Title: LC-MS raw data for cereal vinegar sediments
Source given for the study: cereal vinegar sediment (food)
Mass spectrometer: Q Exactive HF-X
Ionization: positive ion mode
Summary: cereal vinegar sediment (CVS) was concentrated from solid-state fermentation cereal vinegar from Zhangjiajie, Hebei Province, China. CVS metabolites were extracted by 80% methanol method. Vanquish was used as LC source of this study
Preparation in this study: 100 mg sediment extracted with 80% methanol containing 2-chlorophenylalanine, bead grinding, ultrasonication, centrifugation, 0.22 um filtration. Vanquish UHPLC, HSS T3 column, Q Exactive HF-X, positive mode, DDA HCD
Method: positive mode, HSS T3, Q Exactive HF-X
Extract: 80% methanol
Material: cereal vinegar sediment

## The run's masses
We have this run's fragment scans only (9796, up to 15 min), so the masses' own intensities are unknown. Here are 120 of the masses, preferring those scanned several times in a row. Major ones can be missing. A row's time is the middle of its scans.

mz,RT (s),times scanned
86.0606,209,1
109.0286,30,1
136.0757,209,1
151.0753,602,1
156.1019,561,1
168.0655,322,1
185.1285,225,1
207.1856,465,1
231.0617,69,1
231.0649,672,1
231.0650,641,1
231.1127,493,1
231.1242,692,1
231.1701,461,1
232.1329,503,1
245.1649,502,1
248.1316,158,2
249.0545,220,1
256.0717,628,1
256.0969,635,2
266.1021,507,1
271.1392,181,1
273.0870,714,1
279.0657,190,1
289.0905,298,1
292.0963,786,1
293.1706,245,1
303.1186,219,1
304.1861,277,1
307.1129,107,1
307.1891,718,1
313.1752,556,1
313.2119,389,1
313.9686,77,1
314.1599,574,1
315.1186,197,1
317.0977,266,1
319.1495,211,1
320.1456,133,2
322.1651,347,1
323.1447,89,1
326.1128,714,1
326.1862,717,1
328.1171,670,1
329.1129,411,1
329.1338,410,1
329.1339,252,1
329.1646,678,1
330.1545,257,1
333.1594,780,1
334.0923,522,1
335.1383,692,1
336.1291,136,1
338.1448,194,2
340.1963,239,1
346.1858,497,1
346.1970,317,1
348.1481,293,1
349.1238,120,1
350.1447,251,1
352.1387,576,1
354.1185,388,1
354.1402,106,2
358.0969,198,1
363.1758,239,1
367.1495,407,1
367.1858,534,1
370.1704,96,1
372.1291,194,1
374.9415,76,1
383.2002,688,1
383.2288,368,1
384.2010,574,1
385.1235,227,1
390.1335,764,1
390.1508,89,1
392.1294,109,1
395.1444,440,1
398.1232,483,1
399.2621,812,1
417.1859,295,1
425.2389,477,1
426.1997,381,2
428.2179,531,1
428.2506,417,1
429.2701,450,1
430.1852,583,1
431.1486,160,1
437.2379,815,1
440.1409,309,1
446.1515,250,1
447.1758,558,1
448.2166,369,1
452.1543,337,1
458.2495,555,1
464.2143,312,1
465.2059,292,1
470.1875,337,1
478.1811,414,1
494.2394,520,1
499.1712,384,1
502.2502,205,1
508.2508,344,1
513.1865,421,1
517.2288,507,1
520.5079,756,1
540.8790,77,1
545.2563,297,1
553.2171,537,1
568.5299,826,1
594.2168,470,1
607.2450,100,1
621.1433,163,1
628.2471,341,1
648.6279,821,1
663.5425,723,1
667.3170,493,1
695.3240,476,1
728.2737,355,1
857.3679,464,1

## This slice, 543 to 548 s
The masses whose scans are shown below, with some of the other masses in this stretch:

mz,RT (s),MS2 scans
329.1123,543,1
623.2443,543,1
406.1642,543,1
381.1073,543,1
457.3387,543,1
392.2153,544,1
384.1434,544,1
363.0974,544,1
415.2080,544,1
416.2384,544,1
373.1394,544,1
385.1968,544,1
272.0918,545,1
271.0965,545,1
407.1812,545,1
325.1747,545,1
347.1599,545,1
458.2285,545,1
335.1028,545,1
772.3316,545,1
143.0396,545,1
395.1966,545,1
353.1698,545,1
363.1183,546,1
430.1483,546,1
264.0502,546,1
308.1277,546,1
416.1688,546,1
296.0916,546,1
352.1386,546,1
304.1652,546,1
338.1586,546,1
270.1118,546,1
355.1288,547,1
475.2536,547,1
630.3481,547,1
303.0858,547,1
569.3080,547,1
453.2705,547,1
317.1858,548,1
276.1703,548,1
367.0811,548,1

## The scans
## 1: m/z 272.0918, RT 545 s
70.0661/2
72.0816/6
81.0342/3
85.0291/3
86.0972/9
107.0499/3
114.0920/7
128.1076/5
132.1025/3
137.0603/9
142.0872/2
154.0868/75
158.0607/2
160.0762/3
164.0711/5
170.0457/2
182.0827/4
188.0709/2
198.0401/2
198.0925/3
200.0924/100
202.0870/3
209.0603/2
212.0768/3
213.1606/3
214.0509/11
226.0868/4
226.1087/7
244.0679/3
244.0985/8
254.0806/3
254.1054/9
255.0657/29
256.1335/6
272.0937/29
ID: Best ion formula, uncertain: C15H14NO4+.

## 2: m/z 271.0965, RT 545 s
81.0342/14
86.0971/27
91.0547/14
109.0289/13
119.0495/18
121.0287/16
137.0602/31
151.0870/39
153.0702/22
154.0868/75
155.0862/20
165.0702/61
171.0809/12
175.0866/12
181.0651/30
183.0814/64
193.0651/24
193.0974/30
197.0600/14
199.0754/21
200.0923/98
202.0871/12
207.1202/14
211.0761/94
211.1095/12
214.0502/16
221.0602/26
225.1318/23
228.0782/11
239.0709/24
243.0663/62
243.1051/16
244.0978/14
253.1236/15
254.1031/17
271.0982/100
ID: Precursor loses C2H4 to 243.0663, CH4O to 239.0709, C2H4O2 to 211.0761. Small ions: 155.0862 C12H11+, 154.0868 C8H12NO2+, 151.0870 C8H11N2O+, 109.0289 C6H5O2+, 91.0547 C7H7+, 86.0971 C5H12N+, 81.0342 C5H5O+. Possible markers: 86.0971 (leucine or isoleucine immonium). No confident formula. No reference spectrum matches.

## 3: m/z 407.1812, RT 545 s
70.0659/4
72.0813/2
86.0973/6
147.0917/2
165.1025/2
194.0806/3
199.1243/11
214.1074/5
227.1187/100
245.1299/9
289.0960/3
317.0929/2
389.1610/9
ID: Best ion formula, uncertain: C20H27N2O7+. This scan alone may not settle the call.
Peak formulas, by exact mass:
  70.0659 = C4H8N+
  86.0973 = C5H12N+
  199.1243 = C13H15N2+
  214.1074 = C10H16NO4+
  227.1187 = C14H15N2O+
  245.1299 = C14H17N2O2+

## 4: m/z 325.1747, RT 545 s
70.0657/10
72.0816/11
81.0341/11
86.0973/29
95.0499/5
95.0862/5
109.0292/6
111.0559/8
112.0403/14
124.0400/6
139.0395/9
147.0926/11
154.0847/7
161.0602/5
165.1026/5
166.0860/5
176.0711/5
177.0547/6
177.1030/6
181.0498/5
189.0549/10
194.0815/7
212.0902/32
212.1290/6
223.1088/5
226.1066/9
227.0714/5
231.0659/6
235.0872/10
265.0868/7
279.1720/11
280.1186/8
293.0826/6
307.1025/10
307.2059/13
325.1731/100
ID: Precursor loses C2H7N to 280.1186. Small ions: 147.0926 C9H11N2+, 139.0395 C7H7O3+, 124.0400 C6H6NO2+, 112.0403 C5H6NO2+, 111.0559 C5H7N2O+, 109.0292 C6H5O2+, 95.0862 C7H11+, 95.0499 C6H7O+, 86.0973 C5H12N+, 81.0341 C5H5O+, 72.0816 C4H10N+, 70.0657 C4H8N+. Possible markers: 86.0973 (leucine or isoleucine immonium), 70.0657 (proline immonium). No confident formula. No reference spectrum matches.

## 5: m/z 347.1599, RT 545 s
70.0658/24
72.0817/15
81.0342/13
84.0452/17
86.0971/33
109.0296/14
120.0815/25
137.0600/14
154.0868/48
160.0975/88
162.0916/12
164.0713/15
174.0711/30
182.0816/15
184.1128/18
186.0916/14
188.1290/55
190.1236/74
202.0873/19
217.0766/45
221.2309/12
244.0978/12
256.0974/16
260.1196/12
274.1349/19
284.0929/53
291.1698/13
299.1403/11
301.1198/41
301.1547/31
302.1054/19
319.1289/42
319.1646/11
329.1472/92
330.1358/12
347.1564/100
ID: Precursor loses NH3 to 330.1358, C2H6O to 301.1198, C3H9NO2 to 256.0974. Small ions: 160.0975 C7H14NO3+, 154.0868 C8H12NO2+, 120.0815 C8H10N+, 86.0971 C5H12N+, 84.0452 C4H6NO+, 81.0342 C5H5O+, 72.0817 C4H10N+, 70.0658 C4H8N+. Possible markers: 120.0815 (phenylalanine immonium), 86.0971 (leucine or isoleucine immonium), 84.0452 (glutamate or glutamine fragment). No confident formula. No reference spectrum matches.

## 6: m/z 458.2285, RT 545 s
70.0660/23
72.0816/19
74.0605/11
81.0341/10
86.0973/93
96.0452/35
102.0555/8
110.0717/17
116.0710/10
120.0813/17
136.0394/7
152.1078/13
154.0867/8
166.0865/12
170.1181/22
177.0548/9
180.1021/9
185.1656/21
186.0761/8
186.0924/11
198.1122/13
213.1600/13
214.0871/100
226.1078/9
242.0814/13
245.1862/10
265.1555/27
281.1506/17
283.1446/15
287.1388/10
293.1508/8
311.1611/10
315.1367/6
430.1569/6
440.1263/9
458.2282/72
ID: Best ion formula, uncertain: C24H32N3O6+.
Peak formulas, by exact mass:
  70.0660 = C4H8N+
  72.0816 = C4H10N+
  74.0605 = C3H8NO+
  81.0341 = C5H5O+
  86.0973 = C5H12N+
  96.0452 = C5H6NO+
  102.0555 = C4H8NO2+
  110.0717 = C5H8N3+
  116.0710 = C5H10NO2+
  120.0813 = C8H10N+
  136.0394 = C7H6NO2+
  152.1078 = C9H14NO+
  154.0867 = C8H12NO2+
  166.0865 = C9H12NO2+
  170.1181 = C9H16NO2+
  177.0548 = C10H9O3+
  180.1021 = C10H14NO2+
  185.1656 = C10H21N2O+
  186.0761 = C8H12NO4+
  186.0924 = C12H12NO+
  213.1600 = C11H21N2O2+
  214.0871 = C13H12NO2+
  226.1078 = C11H16NO4+
  242.0814 = C14H12NO3+
  245.1862 = C12H25N2O3+
  265.1555 = C14H21N2O3+
  281.1506 = C14H21N2O4+
  283.1446 = C17H19N2O2+
  293.1508 = C15H21N2O4+
  311.1611 = C15H23N2O5+
  458.2282 = C24H32N3O6+ precursor

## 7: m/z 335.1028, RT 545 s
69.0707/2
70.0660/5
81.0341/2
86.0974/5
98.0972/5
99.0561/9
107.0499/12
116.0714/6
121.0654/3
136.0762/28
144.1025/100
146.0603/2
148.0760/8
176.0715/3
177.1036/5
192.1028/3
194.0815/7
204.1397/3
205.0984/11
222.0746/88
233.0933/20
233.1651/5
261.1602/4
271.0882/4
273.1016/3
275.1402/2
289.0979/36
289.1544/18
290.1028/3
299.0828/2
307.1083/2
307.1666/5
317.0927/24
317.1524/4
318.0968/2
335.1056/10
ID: Best ion formula, uncertain: C19H15N2O4+.

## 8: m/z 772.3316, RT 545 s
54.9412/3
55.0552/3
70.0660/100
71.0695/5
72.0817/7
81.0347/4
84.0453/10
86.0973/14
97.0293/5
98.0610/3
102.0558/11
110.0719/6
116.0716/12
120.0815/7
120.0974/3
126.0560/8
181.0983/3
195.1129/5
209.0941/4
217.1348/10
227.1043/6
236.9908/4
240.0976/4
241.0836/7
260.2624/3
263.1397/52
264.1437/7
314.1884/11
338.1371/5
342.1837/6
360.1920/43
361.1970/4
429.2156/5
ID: Small ions: 126.0560 C6H8NO2+, 120.0815 C8H10N+, 116.0716 C5H10NO2+, 110.0719 C5H8N3+, 102.0558 C4H8NO2+, 97.0293 C5H5O2+, 86.0973 C5H12N+, 84.0453 C4H6NO+, 72.0817 C4H10N+, 70.0660 C4H8N+. Possible markers: 70.0660 (proline immonium). No confident formula. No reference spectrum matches.

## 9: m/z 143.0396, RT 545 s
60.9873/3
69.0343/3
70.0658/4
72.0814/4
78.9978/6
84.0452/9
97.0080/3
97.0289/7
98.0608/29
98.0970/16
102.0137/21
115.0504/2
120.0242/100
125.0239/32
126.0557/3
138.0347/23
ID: Small ions: 98.0608 C5H8NO+, 84.0452 C4H6NO+. No confident formula. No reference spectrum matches.

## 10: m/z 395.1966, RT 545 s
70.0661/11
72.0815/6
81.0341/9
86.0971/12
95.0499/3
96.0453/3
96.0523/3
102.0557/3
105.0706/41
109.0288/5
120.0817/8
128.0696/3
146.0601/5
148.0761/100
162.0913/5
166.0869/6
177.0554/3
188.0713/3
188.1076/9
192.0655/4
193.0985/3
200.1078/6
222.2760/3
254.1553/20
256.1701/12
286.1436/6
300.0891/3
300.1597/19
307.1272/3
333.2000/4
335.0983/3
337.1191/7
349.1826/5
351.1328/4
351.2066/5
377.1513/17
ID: Candidate ion formulas, none certain: C23H27N2O4+, score 0.73. Top candidate: [M+H]+ of C23H26N2O4. If C23H27N2O4+: assigned ions: 337.1191 C19H17N2O4+, 300.1597 C18H22NO3+, 256.1701 C17H22NO+, 254.1553 C17H20NO+, 200.1078 C13H14NO+, 192.0655 C10H10NO3+, 188.1076 C12H14NO+, 166.0869 C9H12NO2+, 162.0913 C10H12NO+, 148.0761 C9H10NO+, 146.0601 C9H8NO+, 120.0817 C8H10N+, 109.0288 C6H5O2+, 105.0706 C8H9+, 86.0971 C5H12N+, 81.0341 C5H5O+, 72.0815 C4H10N+, 70.0661 C4H8N+. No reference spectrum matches.

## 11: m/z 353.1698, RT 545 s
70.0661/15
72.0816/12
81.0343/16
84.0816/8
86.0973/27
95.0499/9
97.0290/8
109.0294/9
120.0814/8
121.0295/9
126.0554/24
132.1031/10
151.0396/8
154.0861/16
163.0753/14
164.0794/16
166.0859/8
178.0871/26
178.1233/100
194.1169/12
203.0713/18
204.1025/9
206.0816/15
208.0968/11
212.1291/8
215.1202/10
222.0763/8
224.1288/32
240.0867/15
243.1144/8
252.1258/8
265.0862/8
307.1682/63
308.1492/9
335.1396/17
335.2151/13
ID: Precursor loses C5H7NO3 to 224.1288. Small ions: 132.1031 C6H14NO2+, 126.0554 C6H8NO2+, 120.0814 C8H10N+, 109.0294 C6H5O2+, 97.0290 C5H5O2+, 95.0499 C6H7O+, 86.0973 C5H12N+, 84.0816 C5H10N+, 81.0343 C5H5O+, 72.0816 C4H10N+, 70.0661 C4H8N+. Possible markers: 86.0973 (leucine or isoleucine immonium), 70.0661 (proline immonium). No confident formula. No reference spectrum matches.

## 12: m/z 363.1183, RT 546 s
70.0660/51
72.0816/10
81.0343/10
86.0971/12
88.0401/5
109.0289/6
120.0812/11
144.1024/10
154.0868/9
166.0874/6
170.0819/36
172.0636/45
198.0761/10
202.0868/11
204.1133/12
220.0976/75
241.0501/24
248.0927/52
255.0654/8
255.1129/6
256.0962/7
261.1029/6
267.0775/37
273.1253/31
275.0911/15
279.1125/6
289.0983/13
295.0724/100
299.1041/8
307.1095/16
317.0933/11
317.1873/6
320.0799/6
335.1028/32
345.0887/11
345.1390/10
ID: Best ion formula, uncertain: C17H19N2O7+.
Peak formulas, by exact mass:
  70.0660 = C4H8N+
  72.0816 = C4H10N+
  81.0343 = C5H5O+
  86.0971 = C5H12N+
  88.0401 = C3H6NO2+
  109.0289 = C6H5O2+
  120.0812 = C8H10N+
  144.1024 = C7H14NO2+
  154.0868 = C8H12NO2+
  166.0874 = C9H12NO2+
  170.0819 = C8H12NO3+
  172.0636 = C10H8N2O+•
  198.0761 = C9H12NO4+
  202.0868 = C12H12NO2+
  220.0976 = C12H14NO3+
  241.0501 = C14H9O4+
  248.0927 = C13H14NO4+
  255.0654 = C15H11O4+
  267.0775 = C15H11N2O3+
  273.1253 = C15H17N2O3+ (C2H2O4 lost)
  295.0724 = C16H11N2O4+
  299.1041 = C16H15N2O4+ (CH2O2 + H2O lost)
  335.1028 = C16H17NO7+•

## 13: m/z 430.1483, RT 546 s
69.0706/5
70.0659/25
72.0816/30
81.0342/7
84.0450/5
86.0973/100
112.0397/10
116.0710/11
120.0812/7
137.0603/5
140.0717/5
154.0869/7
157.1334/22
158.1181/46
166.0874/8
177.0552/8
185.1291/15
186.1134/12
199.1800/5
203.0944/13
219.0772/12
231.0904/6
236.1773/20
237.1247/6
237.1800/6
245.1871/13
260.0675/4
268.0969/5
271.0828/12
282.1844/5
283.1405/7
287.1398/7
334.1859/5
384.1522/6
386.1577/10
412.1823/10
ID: Small ions: 166.0874 C9H12NO2+, 158.1181 C8H16NO2+, 154.0869 C8H12NO2+, 140.0717 C7H10NO2+, 120.0812 C8H10N+, 116.0710 C5H10NO2+, 112.0397 C5H6NO2+, 86.0973 C5H12N+, 84.0450 C4H6NO+, 81.0342 C5H5O+, 72.0816 C4H10N+, 70.0659 C4H8N+. Possible markers: 86.0973 (leucine or isoleucine immonium), 70.0659 (proline immonium). No confident formula. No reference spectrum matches.

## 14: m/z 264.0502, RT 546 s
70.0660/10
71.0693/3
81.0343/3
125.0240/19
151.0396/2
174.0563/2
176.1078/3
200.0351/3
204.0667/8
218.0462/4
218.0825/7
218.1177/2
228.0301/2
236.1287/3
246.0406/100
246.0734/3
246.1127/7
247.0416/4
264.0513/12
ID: C12H10NO6+; most likely C12H9NO6 as [M+H]+. No structure assigned.
Peak formulas, by exact mass:
  125.0240 = C6H5O3+
  246.0406 = C12H8NO5+ (H2O lost)
  264.0513 = C12H10NO6+ precursor

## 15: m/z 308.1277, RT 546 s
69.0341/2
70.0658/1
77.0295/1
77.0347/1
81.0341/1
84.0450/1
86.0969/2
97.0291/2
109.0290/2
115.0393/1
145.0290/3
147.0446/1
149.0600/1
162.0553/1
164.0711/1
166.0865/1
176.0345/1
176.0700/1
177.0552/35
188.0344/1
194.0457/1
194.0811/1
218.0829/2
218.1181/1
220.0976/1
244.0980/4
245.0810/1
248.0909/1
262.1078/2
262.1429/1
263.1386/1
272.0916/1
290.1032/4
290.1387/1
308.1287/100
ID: Candidate ion formulas, none certain: C19H18NO3+, score 0.66. Top candidate: [M+H]+ of C19H17NO3. If C19H18NO3+: fragment formulas: 244.0980 C14H14NO3+, 218.0829 C12H12NO3+, 194.0811 C10H12NO3+, 177.0552 C10H9O3+, 145.0290 C9H5O2+, 109.0290 C6H5O2+, 97.0291 C5H5O2+, 70.0658 C4H8N+, 69.0341 C4H5O+. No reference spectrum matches.

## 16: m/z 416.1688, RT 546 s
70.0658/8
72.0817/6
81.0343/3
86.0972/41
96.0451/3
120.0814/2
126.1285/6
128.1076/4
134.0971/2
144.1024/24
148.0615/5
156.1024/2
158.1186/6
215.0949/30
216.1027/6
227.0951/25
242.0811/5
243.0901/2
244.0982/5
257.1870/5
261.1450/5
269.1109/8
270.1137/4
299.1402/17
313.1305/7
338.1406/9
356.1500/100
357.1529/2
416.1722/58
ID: Precursor loses C2H4O2 to 356.1500. Small ions: 158.1186 C8H16NO2+, 144.1024 C7H14NO2+, 126.1285 C8H16N+, 86.0972 C5H12N+, 72.0817 C4H10N+, 70.0658 C4H8N+. Possible markers: 86.0972 (leucine or isoleucine immonium). No confident formula. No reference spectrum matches.

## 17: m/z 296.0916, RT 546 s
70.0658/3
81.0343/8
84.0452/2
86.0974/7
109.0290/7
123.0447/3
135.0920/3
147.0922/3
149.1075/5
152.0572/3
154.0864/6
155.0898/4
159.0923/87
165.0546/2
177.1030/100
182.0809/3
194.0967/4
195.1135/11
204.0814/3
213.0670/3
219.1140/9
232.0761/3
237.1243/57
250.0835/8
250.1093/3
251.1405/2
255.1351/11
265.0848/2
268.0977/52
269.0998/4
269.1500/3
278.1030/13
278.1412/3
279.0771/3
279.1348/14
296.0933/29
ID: Composition C17H14NO4+; not identified further. This scan alone may not settle the call. Some main peaks are unassigned, so the spectrum may be mixed.

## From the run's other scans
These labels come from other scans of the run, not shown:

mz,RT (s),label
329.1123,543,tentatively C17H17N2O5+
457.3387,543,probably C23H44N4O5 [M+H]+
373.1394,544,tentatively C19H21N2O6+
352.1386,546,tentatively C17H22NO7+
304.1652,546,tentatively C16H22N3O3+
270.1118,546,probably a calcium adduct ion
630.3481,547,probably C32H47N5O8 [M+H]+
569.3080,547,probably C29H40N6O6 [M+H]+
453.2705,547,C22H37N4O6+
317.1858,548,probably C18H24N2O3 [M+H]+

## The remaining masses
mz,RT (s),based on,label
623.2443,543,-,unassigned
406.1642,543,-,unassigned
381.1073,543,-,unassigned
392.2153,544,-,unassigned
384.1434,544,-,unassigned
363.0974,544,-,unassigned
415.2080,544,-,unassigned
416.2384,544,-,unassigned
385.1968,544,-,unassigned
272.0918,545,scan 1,tentatively C15H14NO4+
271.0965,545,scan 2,unassigned
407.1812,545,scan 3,tentatively C20H27N2O7+
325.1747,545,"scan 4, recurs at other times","unassigned (perhaps background, or a peak's tail)"
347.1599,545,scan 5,unassigned
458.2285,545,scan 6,tentatively C24H32N3O6+
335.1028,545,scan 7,tentatively C19H15N2O4+
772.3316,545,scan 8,unassigned
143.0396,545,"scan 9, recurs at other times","unassigned (perhaps background, or a peak's tail)"
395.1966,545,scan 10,unassigned
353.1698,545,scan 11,unassigned
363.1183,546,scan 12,tentatively C17H19N2O7+
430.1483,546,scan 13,unassigned
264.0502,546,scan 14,probably C12H9NO6 [M+H]+
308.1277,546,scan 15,unassigned
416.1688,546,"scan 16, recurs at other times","unassigned (perhaps background, or a peak's tail)"
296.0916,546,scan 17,probably C17H14NO4+ (the spectrum may be mixed)
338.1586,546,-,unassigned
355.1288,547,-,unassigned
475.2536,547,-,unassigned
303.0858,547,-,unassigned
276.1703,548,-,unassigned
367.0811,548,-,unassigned